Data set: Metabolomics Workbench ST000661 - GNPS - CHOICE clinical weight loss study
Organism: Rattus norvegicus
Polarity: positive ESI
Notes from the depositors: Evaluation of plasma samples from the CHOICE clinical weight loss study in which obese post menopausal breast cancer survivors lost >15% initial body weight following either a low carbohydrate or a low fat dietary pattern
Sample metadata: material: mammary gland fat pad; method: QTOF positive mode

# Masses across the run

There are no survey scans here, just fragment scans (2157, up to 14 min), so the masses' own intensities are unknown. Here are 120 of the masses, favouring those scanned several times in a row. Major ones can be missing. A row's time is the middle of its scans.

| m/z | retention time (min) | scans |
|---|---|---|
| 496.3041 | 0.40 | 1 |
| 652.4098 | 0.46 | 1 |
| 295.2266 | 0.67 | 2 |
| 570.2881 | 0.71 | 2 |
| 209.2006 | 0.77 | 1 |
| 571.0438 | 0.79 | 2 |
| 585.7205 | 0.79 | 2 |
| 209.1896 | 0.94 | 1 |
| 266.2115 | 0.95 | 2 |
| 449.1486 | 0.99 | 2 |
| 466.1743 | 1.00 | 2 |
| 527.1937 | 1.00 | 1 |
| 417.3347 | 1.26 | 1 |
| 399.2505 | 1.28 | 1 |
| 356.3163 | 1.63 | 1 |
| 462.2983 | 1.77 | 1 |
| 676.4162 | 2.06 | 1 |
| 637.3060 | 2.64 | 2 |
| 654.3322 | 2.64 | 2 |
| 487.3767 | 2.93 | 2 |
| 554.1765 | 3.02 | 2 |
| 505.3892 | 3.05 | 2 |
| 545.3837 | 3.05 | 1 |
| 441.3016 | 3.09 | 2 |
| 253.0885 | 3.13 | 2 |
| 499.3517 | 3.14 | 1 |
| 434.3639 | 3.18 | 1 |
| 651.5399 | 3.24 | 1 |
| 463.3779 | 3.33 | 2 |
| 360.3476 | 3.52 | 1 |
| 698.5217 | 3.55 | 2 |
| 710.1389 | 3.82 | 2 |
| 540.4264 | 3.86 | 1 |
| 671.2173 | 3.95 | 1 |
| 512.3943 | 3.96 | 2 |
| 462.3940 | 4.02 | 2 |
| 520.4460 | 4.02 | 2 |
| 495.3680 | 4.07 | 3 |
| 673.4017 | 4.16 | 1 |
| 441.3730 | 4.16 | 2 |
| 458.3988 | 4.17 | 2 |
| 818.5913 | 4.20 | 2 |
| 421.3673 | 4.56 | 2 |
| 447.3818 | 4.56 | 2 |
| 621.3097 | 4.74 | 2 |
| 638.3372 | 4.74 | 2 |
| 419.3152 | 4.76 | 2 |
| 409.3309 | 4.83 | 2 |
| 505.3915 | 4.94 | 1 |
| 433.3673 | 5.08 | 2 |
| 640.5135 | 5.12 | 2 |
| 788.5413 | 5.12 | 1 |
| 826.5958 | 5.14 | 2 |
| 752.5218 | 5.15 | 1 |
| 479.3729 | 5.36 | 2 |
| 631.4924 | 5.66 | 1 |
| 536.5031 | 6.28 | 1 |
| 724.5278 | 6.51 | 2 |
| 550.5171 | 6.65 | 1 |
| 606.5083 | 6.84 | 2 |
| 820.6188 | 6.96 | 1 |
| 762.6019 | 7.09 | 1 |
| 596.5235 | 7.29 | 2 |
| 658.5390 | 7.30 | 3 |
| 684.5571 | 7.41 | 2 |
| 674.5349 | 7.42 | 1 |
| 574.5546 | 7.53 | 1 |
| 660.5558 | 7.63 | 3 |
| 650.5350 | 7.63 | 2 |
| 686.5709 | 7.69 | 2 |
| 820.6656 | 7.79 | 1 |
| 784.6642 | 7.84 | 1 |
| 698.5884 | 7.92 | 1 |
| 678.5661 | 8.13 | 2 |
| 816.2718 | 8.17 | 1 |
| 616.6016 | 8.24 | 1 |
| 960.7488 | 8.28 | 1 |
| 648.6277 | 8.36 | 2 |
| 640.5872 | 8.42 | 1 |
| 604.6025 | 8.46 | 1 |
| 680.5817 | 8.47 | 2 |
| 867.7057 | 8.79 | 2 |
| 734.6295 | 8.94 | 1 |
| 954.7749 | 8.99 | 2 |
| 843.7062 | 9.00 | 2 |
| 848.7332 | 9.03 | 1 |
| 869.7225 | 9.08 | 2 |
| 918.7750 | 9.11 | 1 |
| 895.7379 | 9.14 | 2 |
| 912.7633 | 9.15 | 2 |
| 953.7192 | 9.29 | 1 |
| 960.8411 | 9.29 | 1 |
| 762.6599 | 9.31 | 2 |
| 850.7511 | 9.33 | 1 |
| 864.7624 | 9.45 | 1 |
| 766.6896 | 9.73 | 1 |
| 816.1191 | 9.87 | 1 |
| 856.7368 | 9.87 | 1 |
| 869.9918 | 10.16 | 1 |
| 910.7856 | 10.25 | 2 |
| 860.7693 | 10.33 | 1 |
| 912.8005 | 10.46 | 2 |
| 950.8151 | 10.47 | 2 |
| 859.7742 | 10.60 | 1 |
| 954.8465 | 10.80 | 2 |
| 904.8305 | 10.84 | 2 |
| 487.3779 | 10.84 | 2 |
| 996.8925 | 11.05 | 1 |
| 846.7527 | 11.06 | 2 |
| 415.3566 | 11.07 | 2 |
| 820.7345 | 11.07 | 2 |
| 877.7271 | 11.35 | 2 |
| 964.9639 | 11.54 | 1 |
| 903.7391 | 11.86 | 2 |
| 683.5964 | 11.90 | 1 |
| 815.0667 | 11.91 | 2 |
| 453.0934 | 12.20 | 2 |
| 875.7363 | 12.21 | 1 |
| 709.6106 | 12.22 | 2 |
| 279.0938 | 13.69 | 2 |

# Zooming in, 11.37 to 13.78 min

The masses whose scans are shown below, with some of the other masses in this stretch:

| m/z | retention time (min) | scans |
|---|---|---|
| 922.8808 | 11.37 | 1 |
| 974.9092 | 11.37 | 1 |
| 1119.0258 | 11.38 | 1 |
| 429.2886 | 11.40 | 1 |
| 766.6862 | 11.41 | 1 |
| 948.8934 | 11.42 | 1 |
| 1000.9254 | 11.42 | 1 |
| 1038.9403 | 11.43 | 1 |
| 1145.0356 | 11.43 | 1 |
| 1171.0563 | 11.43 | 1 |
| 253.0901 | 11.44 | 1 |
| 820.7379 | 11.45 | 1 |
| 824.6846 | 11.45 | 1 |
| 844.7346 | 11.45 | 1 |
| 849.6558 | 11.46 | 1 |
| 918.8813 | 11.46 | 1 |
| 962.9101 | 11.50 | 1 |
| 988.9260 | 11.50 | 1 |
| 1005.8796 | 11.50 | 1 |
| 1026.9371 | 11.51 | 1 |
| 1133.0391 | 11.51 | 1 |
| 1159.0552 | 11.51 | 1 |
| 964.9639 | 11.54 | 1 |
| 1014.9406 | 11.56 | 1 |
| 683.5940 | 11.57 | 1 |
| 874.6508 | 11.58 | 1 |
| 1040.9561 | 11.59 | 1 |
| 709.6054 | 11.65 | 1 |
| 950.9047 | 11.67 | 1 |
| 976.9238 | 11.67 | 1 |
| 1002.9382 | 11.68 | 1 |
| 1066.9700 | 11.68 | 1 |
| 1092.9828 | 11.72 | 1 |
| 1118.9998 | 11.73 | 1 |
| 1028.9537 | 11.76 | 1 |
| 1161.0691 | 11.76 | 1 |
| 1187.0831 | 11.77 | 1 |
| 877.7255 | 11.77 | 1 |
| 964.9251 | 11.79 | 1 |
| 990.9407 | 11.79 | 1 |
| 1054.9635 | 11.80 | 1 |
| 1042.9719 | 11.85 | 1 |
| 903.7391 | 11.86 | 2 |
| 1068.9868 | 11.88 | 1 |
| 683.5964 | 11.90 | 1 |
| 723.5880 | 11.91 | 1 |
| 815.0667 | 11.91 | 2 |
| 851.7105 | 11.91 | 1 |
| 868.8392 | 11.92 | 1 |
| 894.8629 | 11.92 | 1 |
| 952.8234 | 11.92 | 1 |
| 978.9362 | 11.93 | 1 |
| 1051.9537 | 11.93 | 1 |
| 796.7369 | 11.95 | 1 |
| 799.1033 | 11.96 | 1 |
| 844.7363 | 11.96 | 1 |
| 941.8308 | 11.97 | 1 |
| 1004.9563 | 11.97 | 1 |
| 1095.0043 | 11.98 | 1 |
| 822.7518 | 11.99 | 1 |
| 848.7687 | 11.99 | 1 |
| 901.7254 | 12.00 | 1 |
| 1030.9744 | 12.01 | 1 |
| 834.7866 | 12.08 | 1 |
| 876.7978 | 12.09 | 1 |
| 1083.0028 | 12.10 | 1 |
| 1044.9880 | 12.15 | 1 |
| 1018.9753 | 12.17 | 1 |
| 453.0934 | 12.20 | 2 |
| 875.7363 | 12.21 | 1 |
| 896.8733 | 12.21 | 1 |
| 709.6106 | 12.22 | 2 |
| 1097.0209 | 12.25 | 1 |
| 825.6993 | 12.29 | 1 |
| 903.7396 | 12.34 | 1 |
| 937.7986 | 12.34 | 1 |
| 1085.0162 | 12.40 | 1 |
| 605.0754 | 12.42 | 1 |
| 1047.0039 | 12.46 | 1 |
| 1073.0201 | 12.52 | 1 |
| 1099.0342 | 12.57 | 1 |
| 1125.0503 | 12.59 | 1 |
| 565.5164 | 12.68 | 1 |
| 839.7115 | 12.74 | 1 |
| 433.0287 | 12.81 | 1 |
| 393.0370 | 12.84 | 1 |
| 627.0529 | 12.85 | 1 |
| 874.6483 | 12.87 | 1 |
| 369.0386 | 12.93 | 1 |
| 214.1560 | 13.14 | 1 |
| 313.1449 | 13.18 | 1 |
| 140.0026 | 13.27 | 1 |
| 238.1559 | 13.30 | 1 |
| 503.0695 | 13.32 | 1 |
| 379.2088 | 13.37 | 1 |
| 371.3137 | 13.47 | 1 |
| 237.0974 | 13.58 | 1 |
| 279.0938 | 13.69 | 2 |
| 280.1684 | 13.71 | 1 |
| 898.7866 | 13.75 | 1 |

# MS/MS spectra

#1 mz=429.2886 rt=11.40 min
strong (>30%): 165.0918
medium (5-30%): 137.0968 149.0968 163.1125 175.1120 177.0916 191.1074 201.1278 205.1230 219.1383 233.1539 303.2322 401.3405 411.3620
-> Fragments with one fitting formula: 163.1125 C11H15O+, 149.0968 C10H13O+, 137.0968 C9H13O+.

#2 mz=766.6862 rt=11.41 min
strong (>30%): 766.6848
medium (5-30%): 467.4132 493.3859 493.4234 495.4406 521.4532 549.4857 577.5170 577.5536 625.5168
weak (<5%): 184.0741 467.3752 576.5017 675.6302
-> triacylglycerol; TG 44:1; C47H88O6; [M+NH4]+.
Peaks: 467.3752 = C28H51O5+; 467.4132 = C29H55O4+; 493.4234 = C31H57O4+; 495.4406 = C31H59O4+; 549.4857 = C35H65O4+; 577.5170 = C37H69O4+; 577.5536 = C38H73O3+; 675.6302 = C44H83O4+ loss of C3H9NO2; 766.6848 = precursor

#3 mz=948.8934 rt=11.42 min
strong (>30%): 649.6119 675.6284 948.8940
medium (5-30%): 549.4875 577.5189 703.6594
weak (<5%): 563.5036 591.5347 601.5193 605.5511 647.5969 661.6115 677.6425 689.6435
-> triacylglycerol; TG 57:1; C60H114O6; [M+NH4]+.
Peaks: 549.4875 = C35H65O4+; 563.5036 = C36H67O4+; 577.5189 = C37H69O4+; 591.5347 = C38H71O4+; 605.5511 = C39H73O4+; 647.5969 = C42H79O4+; 649.6119 = C42H81O4+; 675.6284 = C44H83O4+; 677.6425 = C44H85O4+; 689.6435 = C45H85O4+; 703.6594 = C46H87O4+; 948.8940 = precursor

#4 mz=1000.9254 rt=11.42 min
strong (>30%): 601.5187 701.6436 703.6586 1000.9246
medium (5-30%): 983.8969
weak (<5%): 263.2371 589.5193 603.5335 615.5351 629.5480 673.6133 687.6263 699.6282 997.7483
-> triacylglycerol; TG 61:3; C64H118O6; [M+NH4]+.
Peaks: 601.5187 = C39H69O4+; 603.5335 = C39H71O4+; 615.5351 = C40H71O4+; 629.5480 = C41H73O4+; 673.6133 = C44H81O4+; 687.6263 = C45H83O4+; 701.6436 = C46H85O4+; 703.6586 = C46H87O4+; 983.8969 = C64H119O6+ loss of NH3; 1000.9246 = precursor

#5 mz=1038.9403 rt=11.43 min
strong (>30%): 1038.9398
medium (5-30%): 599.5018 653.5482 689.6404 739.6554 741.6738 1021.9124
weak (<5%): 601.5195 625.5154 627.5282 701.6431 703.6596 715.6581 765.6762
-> C67H124NO6+; most likely C67H120O6 as [M+NH4]+. No structure assigned.
Peaks: 599.5018 = C39H67O4+; 601.5195 = C39H69O4+; 653.5482 = C43H73O4+; 701.6431 = C46H85O4+; 703.6596 = C46H87O4+; 715.6581 = C47H87O4+; 741.6738 = C49H89O4+; 765.6762 = C51H89O4+; 1021.9124 = C67H121O6+ loss of NH3; 1038.9398 = precursor

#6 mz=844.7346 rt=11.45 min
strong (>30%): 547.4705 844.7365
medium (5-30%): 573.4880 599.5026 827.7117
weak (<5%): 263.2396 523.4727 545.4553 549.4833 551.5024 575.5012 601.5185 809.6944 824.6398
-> triacylglycerol; TG 50:4; C53H94O6; [M+NH4]+.
Peaks: 545.4553 = C35H61O4+; 547.4705 = C35H63O4+; 551.5024 = C35H67O4+; 573.4880 = C37H65O4+; 599.5026 = C39H67O4+; 601.5185 = C39H69O4+; 827.7117 = C53H95O6+ loss of NH3; 844.7365 = precursor

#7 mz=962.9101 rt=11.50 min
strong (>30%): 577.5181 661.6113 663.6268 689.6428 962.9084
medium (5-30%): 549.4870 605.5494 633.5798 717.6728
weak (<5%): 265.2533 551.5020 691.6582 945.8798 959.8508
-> triacylglycerol; TG 58:1; C61H116O6; [M+NH4]+.
Peaks: 549.4870 = C35H65O4+; 577.5181 = C37H69O4+; 605.5494 = C39H73O4+; 633.5798 = C41H77O4+; 661.6113 = C43H81O4+; 663.6268 = C43H83O4+; 689.6428 = C45H85O4+; 717.6728 = C47H89O4+; 962.9084 = precursor

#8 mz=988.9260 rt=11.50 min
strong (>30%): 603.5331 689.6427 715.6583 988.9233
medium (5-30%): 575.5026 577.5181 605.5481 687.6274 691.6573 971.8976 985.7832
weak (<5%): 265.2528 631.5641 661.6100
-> Lipid: TG 60:2 (C63H118O6, [M+NH4]+).
Peaks: 575.5026 = C37H67O4+; 577.5181 = C37H69O4+; 603.5331 = C39H71O4+; 605.5481 = C39H73O4+; 631.5641 = C41H75O4+; 661.6100 = C43H81O4+; 687.6274 = C45H83O4+; 689.6427 = C45H85O4+; 691.6573 = C45H87O4+; 715.6583 = C47H87O4+; 971.8976 = C63H119O6+ loss of NH3; 988.9233 = precursor

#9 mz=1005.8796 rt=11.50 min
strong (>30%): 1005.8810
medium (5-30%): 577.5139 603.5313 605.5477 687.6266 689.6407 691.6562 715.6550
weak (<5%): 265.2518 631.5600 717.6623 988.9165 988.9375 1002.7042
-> Appears at about the same time as scan 4, and together they fit one molecule, C64H118O6, as [M+NH4]+ there and [M+Na]+ here. The ion is then C64H118NaO6+.
Peaks: 577.5139 = C35H70NaO4+; 603.5313 = C37H72NaO4+; 691.6562 = C43H88NaO4+; 715.6550 = C45H88NaO4+; 1005.8810 = precursor

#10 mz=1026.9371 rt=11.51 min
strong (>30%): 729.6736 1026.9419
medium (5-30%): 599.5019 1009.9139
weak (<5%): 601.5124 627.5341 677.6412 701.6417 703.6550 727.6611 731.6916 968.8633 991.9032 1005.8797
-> C66H124NO6+; most likely C66H120O6 as [M+NH4]+. No structure assigned. Likely class: Glycerolipids.
Peaks: 599.5019 = C39H67O4+; 627.5341 = C41H71O4+; 701.6417 = C46H85O4+; 727.6611 = C48H87O4+; 729.6736 = C48H89O4+; 731.6916 = C48H91O4+; 968.8633 = C62H114NO6+ loss of C4H10; 991.9032 = C66H119O5+ loss of H2O + NH3; 1009.9139 = C66H121O6+ loss of NH3; 1026.9419 = precursor

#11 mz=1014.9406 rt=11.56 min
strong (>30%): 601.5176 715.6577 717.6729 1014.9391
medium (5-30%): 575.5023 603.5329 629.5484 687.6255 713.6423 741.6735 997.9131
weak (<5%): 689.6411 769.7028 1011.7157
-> Level 3: TG 62:3 | C65H120O6 | [M+NH4]+.
Peaks: 575.5023 = C37H67O4+; 601.5176 = C39H69O4+; 603.5329 = C39H71O4+; 629.5484 = C41H73O4+; 687.6255 = C45H83O4+; 689.6411 = C45H85O4+; 713.6423 = C47H85O4+; 715.6577 = C47H87O4+; 717.6729 = C47H89O4+; 741.6735 = C49H89O4+; 997.9131 = C65H121O6+ loss of NH3; 1014.9391 = precursor

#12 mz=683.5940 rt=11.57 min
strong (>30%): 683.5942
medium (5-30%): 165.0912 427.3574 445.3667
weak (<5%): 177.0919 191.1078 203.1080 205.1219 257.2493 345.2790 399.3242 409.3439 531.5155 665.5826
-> Ion formula probably C45H79O4+.
Peaks: 165.0912 = C10H13O2+; 177.0919 = C11H13O2+; 191.1078 = C12H15O2+; 203.1080 = C13H15O2+; 205.1219 = C13H17O2+; 257.2493 = C16H33O2+; 345.2790 = C23H37O2+; 399.3242 = C27H43O2+; 427.3574 = C29H47O2+; 445.3667 = C29H49O3+; 531.5155 = C36H67O2+; 683.5942 = precursor

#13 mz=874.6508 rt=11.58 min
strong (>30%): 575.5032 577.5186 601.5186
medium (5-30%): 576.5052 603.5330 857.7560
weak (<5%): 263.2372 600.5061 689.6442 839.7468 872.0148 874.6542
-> Ion formula probably C48H93NO10P+.
Peaks: 575.5032 = C37H67O4+; 577.5186 = C37H69O4+; 601.5186 = C39H69O4+; 603.5330 = C39H71O4+; 689.6442 = C45H85O4+; 874.6542 = precursor

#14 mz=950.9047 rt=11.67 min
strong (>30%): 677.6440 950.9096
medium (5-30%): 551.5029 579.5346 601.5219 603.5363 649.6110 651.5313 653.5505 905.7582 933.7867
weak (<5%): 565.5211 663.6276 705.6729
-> Level 3: TG 57:0 | C60H116O6 | [M+NH4]+.
Peaks: 551.5029 = C35H67O4+; 565.5211 = C36H69O4+; 579.5346 = C37H71O4+; 649.6110 = C42H81O4+; 663.6276 = C43H83O4+; 677.6440 = C44H85O4+; 705.6729 = C46H89O4+; 950.9096 = precursor

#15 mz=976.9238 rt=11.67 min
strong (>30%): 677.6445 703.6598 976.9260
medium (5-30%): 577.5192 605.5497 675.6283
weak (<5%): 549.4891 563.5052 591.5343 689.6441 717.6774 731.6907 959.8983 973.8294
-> triacylglycerol; TG 59:1; C62H118O6; [M+NH4]+.
Peaks: 563.5052 = C36H67O4+; 577.5192 = C37H69O4+; 591.5343 = C38H71O4+; 605.5497 = C39H73O4+; 675.6283 = C44H83O4+; 677.6445 = C44H85O4+; 689.6441 = C45H85O4+; 703.6598 = C46H87O4+; 717.6774 = C47H89O4+; 976.9260 = precursor

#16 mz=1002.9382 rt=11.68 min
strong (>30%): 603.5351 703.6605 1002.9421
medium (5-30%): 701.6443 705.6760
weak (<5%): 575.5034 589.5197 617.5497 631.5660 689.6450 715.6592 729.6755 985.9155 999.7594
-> Lipid: TG 61:2 (C64H120O6, [M+NH4]+).
Peaks: 575.5034 = C37H67O4+; 603.5351 = C39H71O4+; 701.6443 = C46H85O4+; 703.6605 = C46H87O4+; 705.6760 = C46H89O4+; 729.6755 = C48H89O4+; 1002.9421 = precursor

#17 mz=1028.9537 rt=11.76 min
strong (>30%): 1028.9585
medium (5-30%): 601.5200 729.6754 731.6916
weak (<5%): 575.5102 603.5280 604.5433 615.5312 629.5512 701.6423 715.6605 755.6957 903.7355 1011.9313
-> C66H126NO6+; most likely C66H122O6 as [M+NH4]+. No structure assigned.
Peaks: 601.5200 = C39H69O4+; 629.5512 = C41H73O4+; 701.6423 = C46H85O4+; 715.6605 = C47H87O4+; 729.6754 = C48H89O4+; 731.6916 = C48H91O4+; 1011.9313 = C66H123O6+ loss of NH3; 1028.9585 = precursor

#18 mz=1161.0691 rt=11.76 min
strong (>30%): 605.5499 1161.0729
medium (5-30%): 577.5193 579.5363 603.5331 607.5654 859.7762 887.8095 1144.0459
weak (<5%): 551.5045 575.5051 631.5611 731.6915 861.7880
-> Ion formula probably C73H142NO8+.

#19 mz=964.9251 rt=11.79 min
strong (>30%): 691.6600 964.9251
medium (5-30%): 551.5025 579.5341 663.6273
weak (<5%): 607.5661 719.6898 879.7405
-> Level 3: TG 58:0 | C61H118O6 | [M+NH4]+.
Peaks: 551.5025 = C35H67O4+; 579.5341 = C37H71O4+; 663.6273 = C43H83O4+; 691.6600 = C45H87O4+; 719.6898 = C47H91O4+; 964.9251 = precursor

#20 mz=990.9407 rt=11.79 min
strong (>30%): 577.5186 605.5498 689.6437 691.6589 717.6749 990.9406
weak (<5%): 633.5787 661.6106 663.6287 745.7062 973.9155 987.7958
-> [M+NH4]+ of TG 60:1, C63H120O6 (rule-based lipid annotation).
Peaks: 577.5186 = C37H69O4+; 605.5498 = C39H73O4+; 689.6437 = C45H85O4+; 691.6589 = C45H87O4+; 717.6749 = C47H89O4+; 990.9406 = precursor

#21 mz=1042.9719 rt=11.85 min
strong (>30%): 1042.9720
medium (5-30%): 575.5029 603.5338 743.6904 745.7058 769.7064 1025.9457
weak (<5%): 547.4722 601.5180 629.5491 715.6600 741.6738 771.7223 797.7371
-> Ion formula probably C67H128NO6+.
Peaks: 575.5029 = C37H67O4+; 601.5180 = C39H69O4+; 603.5338 = C39H71O4+; 629.5491 = C41H73O4+; 715.6600 = C47H87O4+; 741.6738 = C49H89O4+; 743.6904 = C49H91O4+; 745.7058 = C49H93O4+; 769.7064 = C51H93O4+; 771.7223 = C51H95O4+; 797.7371 = C53H97O4+; 1025.9457 = C67H125O6+ loss of NH3; 1042.9720 = precursor

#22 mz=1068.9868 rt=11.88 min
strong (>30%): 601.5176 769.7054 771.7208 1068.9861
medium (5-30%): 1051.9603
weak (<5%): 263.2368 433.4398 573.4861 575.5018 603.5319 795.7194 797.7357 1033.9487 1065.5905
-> C69H130NO6+; most likely C69H126O6 as [M+NH4]+. No structure assigned.
Peaks: 601.5176 = C39H69O4+; 769.7054 = C51H93O4+; 771.7208 = C51H95O4+; 795.7194 = C53H95O4+; 797.7357 = C53H97O4+; 1051.9603 = C69H127O6+ loss of NH3; 1068.9861 = precursor

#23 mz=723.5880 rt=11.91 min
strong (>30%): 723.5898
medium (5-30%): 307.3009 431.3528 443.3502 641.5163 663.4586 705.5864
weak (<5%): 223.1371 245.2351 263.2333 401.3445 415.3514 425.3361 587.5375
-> Unassigned.

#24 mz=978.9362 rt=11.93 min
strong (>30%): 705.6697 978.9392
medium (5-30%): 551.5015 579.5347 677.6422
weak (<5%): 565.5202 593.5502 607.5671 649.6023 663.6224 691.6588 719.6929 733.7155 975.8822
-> triacylglycerol; TG 59:0; C62H120O6; [M+NH4]+.
Peaks: 551.5015 = C35H67O4+; 565.5202 = C36H69O4+; 579.5347 = C37H71O4+; 593.5502 = C38H73O4+; 607.5671 = C39H75O4+; 677.6422 = C44H85O4+; 691.6588 = C45H87O4+; 978.9392 = precursor

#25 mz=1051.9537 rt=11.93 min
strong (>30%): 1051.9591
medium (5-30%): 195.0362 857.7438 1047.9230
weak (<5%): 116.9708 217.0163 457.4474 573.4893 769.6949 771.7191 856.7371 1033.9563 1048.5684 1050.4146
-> Elutes with scan 22, and the two masses fit one molecule, C69H126O6, as [M+NH4]+ there and [M+H]+ here. That would make the ion C69H127O6+.

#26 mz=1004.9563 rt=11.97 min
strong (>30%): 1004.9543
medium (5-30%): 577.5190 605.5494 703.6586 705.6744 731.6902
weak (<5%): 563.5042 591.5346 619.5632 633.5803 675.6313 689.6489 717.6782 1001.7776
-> [M+NH4]+ of TG 61:1, C64H122O6 (rule-based lipid annotation).
Peaks: 577.5190 = C37H69O4+; 591.5346 = C38H71O4+; 605.5494 = C39H73O4+; 689.6489 = C45H85O4+; 703.6586 = C46H87O4+; 705.6744 = C46H89O4+; 717.6782 = C47H89O4+; 731.6902 = C48H91O4+; 1004.9543 = precursor

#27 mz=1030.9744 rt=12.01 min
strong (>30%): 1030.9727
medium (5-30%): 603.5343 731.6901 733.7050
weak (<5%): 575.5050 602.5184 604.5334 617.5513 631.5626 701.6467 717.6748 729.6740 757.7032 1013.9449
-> Ion formula probably C66H128NO6+.
Peaks: 575.5050 = C37H67O4+; 603.5343 = C39H71O4+; 604.5334 = C38H70NO4+; 617.5513 = C40H73O4+; 701.6467 = C46H85O4+; 717.6748 = C47H89O4+; 729.6740 = C48H89O4+; 731.6901 = C48H91O4+; 733.7050 = C48H93O4+; 757.7032 = C50H93O4+; 1030.9727 = precursor

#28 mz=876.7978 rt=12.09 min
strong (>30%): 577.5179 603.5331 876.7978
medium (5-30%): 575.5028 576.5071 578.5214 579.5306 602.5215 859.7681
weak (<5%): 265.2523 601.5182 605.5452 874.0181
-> Level 3: TG 52:2 | C55H102O6 | [M+NH4]+.
Peaks: 575.5028 = C37H67O4+; 577.5179 = C37H69O4+; 603.5331 = C39H71O4+; 876.7978 = precursor

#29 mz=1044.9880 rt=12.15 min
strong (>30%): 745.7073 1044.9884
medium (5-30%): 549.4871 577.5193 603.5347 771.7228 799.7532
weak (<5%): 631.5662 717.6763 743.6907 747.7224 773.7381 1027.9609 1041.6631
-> Ion formula probably C67H130NO6+.
Peaks: 577.5193 = C37H69O4+; 603.5347 = C39H71O4+; 631.5662 = C41H75O4+; 717.6763 = C47H89O4+; 743.6907 = C49H91O4+; 745.7073 = C49H93O4+; 747.7224 = C49H95O4+; 771.7228 = C51H95O4+; 773.7381 = C51H97O4+; 799.7532 = C53H99O4+; 1027.9609 = C67H127O6+ loss of NH3; 1044.9884 = precursor

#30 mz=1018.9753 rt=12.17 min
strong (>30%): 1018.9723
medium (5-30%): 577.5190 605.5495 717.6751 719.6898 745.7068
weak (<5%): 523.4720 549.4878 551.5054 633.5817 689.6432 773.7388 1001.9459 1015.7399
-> [M+NH4]+ of TG 62:1, C65H124O6 (rule-based lipid annotation).
Peaks: 577.5190 = C37H69O4+; 605.5495 = C39H73O4+; 633.5817 = C41H77O4+; 689.6432 = C45H85O4+; 717.6751 = C47H89O4+; 719.6898 = C47H91O4+; 745.7068 = C49H93O4+; 773.7388 = C51H97O4+; 1018.9723 = precursor

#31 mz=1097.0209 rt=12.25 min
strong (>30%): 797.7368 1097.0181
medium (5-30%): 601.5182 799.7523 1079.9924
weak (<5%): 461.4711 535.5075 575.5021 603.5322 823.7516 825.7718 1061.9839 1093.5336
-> C71H134NO6+; most likely C71H130O6 as [M+NH4]+. No structure assigned.
Peaks: 797.7368 = C53H97O4+; 799.7523 = C53H99O4+; 823.7516 = C55H99O4+; 1079.9924 = C71H131O6+ loss of NH3; 1097.0181 = precursor

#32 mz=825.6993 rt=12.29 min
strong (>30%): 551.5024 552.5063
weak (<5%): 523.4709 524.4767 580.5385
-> Ion formula probably C53H93O6+.

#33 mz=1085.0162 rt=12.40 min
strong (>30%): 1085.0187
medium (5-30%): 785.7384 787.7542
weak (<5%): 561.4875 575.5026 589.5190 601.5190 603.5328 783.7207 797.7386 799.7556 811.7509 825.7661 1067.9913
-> Ion formula probably C70H134NO6+.
Peaks: 601.5190 = C39H69O4+; 603.5328 = C39H71O4+; 783.7207 = C52H95O4+; 785.7384 = C52H97O4+; 787.7542 = C52H99O4+; 797.7386 = C53H97O4+; 799.7556 = C53H99O4+; 811.7509 = C54H99O4+; 825.7661 = C55H101O4+; 1067.9913 = C70H131O6+ loss of NH3; 1085.0187 = precursor

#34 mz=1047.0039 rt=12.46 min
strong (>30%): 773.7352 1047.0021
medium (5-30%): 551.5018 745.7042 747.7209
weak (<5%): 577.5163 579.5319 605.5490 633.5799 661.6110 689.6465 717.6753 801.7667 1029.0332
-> C67H132NO6+; most likely C67H128O6 as [M+NH4]+. No structure assigned.
Peaks: 577.5163 = C37H69O4+; 579.5319 = C37H71O4+; 605.5490 = C39H73O4+; 633.5799 = C41H77O4+; 661.6110 = C43H81O4+; 689.6465 = C45H85O4+; 717.6753 = C47H89O4+; 745.7042 = C49H93O4+; 747.7209 = C49H95O4+; 773.7352 = C51H97O4+; 801.7667 = C53H101O4+; 1047.0021 = precursor

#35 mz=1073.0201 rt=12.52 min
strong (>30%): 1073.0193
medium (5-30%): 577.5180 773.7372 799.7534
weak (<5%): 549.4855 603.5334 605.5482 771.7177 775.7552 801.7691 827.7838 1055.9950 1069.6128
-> Ion formula probably C69H134NO6+.
Peaks: 603.5334 = C39H71O4+; 605.5482 = C39H73O4+; 773.7372 = C51H97O4+; 799.7534 = C53H99O4+; 827.7838 = C55H103O4+; 1055.9950 = C69H131O6+ loss of NH3; 1073.0193 = precursor

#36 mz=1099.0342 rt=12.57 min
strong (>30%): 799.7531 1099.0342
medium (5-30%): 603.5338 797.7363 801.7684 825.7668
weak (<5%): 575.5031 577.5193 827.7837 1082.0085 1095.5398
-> C71H136NO6+; most likely C71H132O6 as [M+NH4]+. No structure assigned.
Peaks: 797.7363 = C53H97O4+; 799.7531 = C53H99O4+; 801.7684 = C53H101O4+; 825.7668 = C55H101O4+; 1082.0085 = C71H133O6+ loss of NH3; 1099.0342 = precursor

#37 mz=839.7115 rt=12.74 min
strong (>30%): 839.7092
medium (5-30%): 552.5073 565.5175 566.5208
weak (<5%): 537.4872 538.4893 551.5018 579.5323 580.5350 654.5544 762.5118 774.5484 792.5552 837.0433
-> Ion formula probably C54H95O6+.

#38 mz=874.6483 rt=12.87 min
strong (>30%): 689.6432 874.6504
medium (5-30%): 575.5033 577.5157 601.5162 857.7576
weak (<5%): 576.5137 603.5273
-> Fragments are those of a phosphatidylserine. Mass fits PS 42:1, C48H92NO10P, as [M+H]+.
Peaks: 575.5033 = C37H67O4+; 601.5162 = C39H69O4+; 689.6432 = C45H85O4+; 874.6504 = precursor

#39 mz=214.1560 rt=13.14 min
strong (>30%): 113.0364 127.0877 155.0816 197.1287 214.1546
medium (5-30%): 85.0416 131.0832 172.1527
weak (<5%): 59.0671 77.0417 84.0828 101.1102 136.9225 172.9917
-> Ion formula probably C10H20N3O2+. This scan alone may not settle the call.
Peaks: 127.0877 = C6H11N2O+ loss of C4H9NO; 155.0816 = C7H11N2O2+ loss of C3H9N; 197.1287 = C10H17N2O2+ loss of NH3; 214.1546 = precursor

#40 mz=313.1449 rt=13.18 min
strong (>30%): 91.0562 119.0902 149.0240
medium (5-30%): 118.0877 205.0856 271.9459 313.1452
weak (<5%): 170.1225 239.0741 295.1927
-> Ion formula probably C19H21O4+. The call may need more than this one scan.

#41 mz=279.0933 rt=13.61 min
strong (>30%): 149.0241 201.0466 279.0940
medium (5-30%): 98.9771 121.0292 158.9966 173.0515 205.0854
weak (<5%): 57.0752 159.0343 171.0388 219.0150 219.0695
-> Composition C18H16OP+; not identified further.

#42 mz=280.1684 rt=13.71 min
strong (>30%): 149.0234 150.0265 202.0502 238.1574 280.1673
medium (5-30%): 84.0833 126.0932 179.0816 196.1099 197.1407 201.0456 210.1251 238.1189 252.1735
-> Neutral losses: CO to 252.1735, C2H2O to 238.1574.

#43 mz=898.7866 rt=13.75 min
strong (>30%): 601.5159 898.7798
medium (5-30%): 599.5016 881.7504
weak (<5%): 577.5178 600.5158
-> Formula only (level 4): ion C57H104NO6+; adduct uncertain.
Peaks: 599.5016 = C39H67O4+; 898.7798 = precursor

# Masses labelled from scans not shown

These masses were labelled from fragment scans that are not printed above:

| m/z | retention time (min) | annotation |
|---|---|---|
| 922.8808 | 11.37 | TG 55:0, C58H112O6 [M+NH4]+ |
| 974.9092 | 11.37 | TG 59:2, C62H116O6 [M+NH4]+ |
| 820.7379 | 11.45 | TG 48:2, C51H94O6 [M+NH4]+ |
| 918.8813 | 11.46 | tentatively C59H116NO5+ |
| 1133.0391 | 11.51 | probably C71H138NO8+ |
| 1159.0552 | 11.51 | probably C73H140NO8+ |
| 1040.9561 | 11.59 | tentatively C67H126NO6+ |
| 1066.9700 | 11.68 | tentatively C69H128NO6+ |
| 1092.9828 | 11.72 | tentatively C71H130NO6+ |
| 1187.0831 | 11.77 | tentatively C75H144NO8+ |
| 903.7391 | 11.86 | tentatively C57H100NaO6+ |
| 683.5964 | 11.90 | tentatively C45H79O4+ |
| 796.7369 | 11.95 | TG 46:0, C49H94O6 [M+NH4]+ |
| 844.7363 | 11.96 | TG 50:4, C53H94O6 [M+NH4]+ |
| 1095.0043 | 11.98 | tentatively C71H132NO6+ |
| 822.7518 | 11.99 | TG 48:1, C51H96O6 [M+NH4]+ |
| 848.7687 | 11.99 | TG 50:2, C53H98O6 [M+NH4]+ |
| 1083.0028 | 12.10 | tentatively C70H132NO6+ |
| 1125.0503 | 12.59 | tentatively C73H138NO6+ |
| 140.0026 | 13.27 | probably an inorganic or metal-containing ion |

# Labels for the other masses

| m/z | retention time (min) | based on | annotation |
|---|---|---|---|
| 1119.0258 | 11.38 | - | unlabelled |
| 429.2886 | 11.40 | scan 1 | unlabelled |
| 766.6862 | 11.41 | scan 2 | TG 44:1, C47H88O6 [M+NH4]+ |
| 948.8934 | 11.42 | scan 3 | TG 57:1, C60H114O6 [M+NH4]+ |
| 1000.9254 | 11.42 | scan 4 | TG 61:3, C64H118O6 [M+NH4]+ |
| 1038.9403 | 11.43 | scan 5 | probably C67H120O6 [M+NH4]+ |
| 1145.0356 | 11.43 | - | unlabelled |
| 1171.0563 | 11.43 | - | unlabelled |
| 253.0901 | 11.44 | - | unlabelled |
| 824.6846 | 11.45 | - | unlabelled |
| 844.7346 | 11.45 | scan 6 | TG 50:4, C53H94O6 [M+NH4]+ |
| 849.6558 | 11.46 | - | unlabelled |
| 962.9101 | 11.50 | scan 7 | TG 58:1, C61H116O6 [M+NH4]+ |
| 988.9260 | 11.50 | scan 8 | TG 60:2, C63H118O6 [M+NH4]+ |
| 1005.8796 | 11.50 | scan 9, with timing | probably [M+Na]+ of the molecule that gives 1000.9254 (TG 61:3) |
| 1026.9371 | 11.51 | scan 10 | probably C66H120O6 [M+NH4]+ |
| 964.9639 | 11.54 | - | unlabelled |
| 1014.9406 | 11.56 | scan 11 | TG 62:3, C65H120O6 [M+NH4]+ |
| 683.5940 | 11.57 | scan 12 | tentatively C45H79O4+ |
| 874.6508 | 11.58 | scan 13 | tentatively C48H93NO10P+ |
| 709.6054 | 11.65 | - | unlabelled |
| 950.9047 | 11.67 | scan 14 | TG 57:0, C60H116O6 [M+NH4]+ |
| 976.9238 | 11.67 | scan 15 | TG 59:1, C62H118O6 [M+NH4]+ |
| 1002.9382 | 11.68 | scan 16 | TG 61:2, C64H120O6 [M+NH4]+ |
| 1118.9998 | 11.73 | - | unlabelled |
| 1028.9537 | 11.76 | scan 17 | probably C66H122O6 [M+NH4]+ |
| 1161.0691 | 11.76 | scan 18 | tentatively C73H142NO8+ |
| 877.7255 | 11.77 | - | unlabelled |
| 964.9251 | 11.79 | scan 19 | TG 58:0, C61H118O6 [M+NH4]+ |
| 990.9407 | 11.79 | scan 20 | TG 60:1, C63H120O6 [M+NH4]+ |
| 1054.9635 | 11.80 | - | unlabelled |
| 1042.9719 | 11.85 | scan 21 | tentatively C67H128NO6+ |
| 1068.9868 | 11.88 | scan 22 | probably C69H126O6 [M+NH4]+ |
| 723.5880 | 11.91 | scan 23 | unlabelled |
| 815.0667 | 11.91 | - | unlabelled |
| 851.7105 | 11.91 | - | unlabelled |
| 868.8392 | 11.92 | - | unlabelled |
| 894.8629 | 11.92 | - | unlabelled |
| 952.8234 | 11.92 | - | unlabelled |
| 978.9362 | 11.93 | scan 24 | TG 59:0, C62H120O6 [M+NH4]+ |
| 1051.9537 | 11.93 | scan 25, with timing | probably [M+H]+ of the molecule that gives 1068.9868 (C69H126O6) |
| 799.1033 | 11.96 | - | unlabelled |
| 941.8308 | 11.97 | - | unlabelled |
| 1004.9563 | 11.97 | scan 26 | TG 61:1, C64H122O6 [M+NH4]+ |
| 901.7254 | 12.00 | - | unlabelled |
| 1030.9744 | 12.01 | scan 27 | tentatively C66H128NO6+ |
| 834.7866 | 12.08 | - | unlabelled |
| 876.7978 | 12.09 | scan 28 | TG 52:2, C55H102O6 [M+NH4]+ |
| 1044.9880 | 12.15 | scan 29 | tentatively C67H130NO6+ |
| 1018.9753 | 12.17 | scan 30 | TG 62:1, C65H124O6 [M+NH4]+ |
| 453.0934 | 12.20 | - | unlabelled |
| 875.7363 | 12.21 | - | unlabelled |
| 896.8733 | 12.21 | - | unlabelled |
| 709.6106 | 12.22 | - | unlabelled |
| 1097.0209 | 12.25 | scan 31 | probably C71H130O6 [M+NH4]+ |
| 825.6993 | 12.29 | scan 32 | tentatively C53H93O6+ |
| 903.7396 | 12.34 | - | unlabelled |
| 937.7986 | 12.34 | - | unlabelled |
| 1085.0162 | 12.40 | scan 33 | tentatively C70H134NO6+ |
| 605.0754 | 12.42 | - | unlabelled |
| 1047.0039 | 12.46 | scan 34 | probably C67H128O6 [M+NH4]+ |
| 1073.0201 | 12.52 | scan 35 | tentatively C69H134NO6+ |
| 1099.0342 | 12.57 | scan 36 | probably C71H132O6 [M+NH4]+ |
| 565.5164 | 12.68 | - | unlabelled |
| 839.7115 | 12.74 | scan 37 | tentatively C54H95O6+ |
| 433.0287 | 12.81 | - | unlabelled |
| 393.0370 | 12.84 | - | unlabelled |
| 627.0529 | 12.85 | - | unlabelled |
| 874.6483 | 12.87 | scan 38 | PS 42:1, C48H92NO10P [M+H]+ |
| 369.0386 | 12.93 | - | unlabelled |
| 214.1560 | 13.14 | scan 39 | tentatively C10H20N3O2+ |
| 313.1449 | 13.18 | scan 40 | tentatively C19H21O4+ |
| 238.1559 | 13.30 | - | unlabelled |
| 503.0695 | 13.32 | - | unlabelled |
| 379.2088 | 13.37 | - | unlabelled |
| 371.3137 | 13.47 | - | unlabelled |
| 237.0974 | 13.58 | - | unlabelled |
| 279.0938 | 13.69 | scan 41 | probably C18H16OP+ |
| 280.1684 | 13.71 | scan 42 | unlabelled |
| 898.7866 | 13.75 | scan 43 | C57H104NO6+ |

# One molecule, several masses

- At 11.42 min, 2 masses probably come from one molecule, TG 61:3 (C64H118O6): 1000.9254 [M+NH4]+ and 1005.8796 [M+Na]+.
- At 11.88 min, 2 masses probably come from one molecule, C69H126O6: 1068.9868 [M+NH4]+ and 1051.9537 [M+H]+.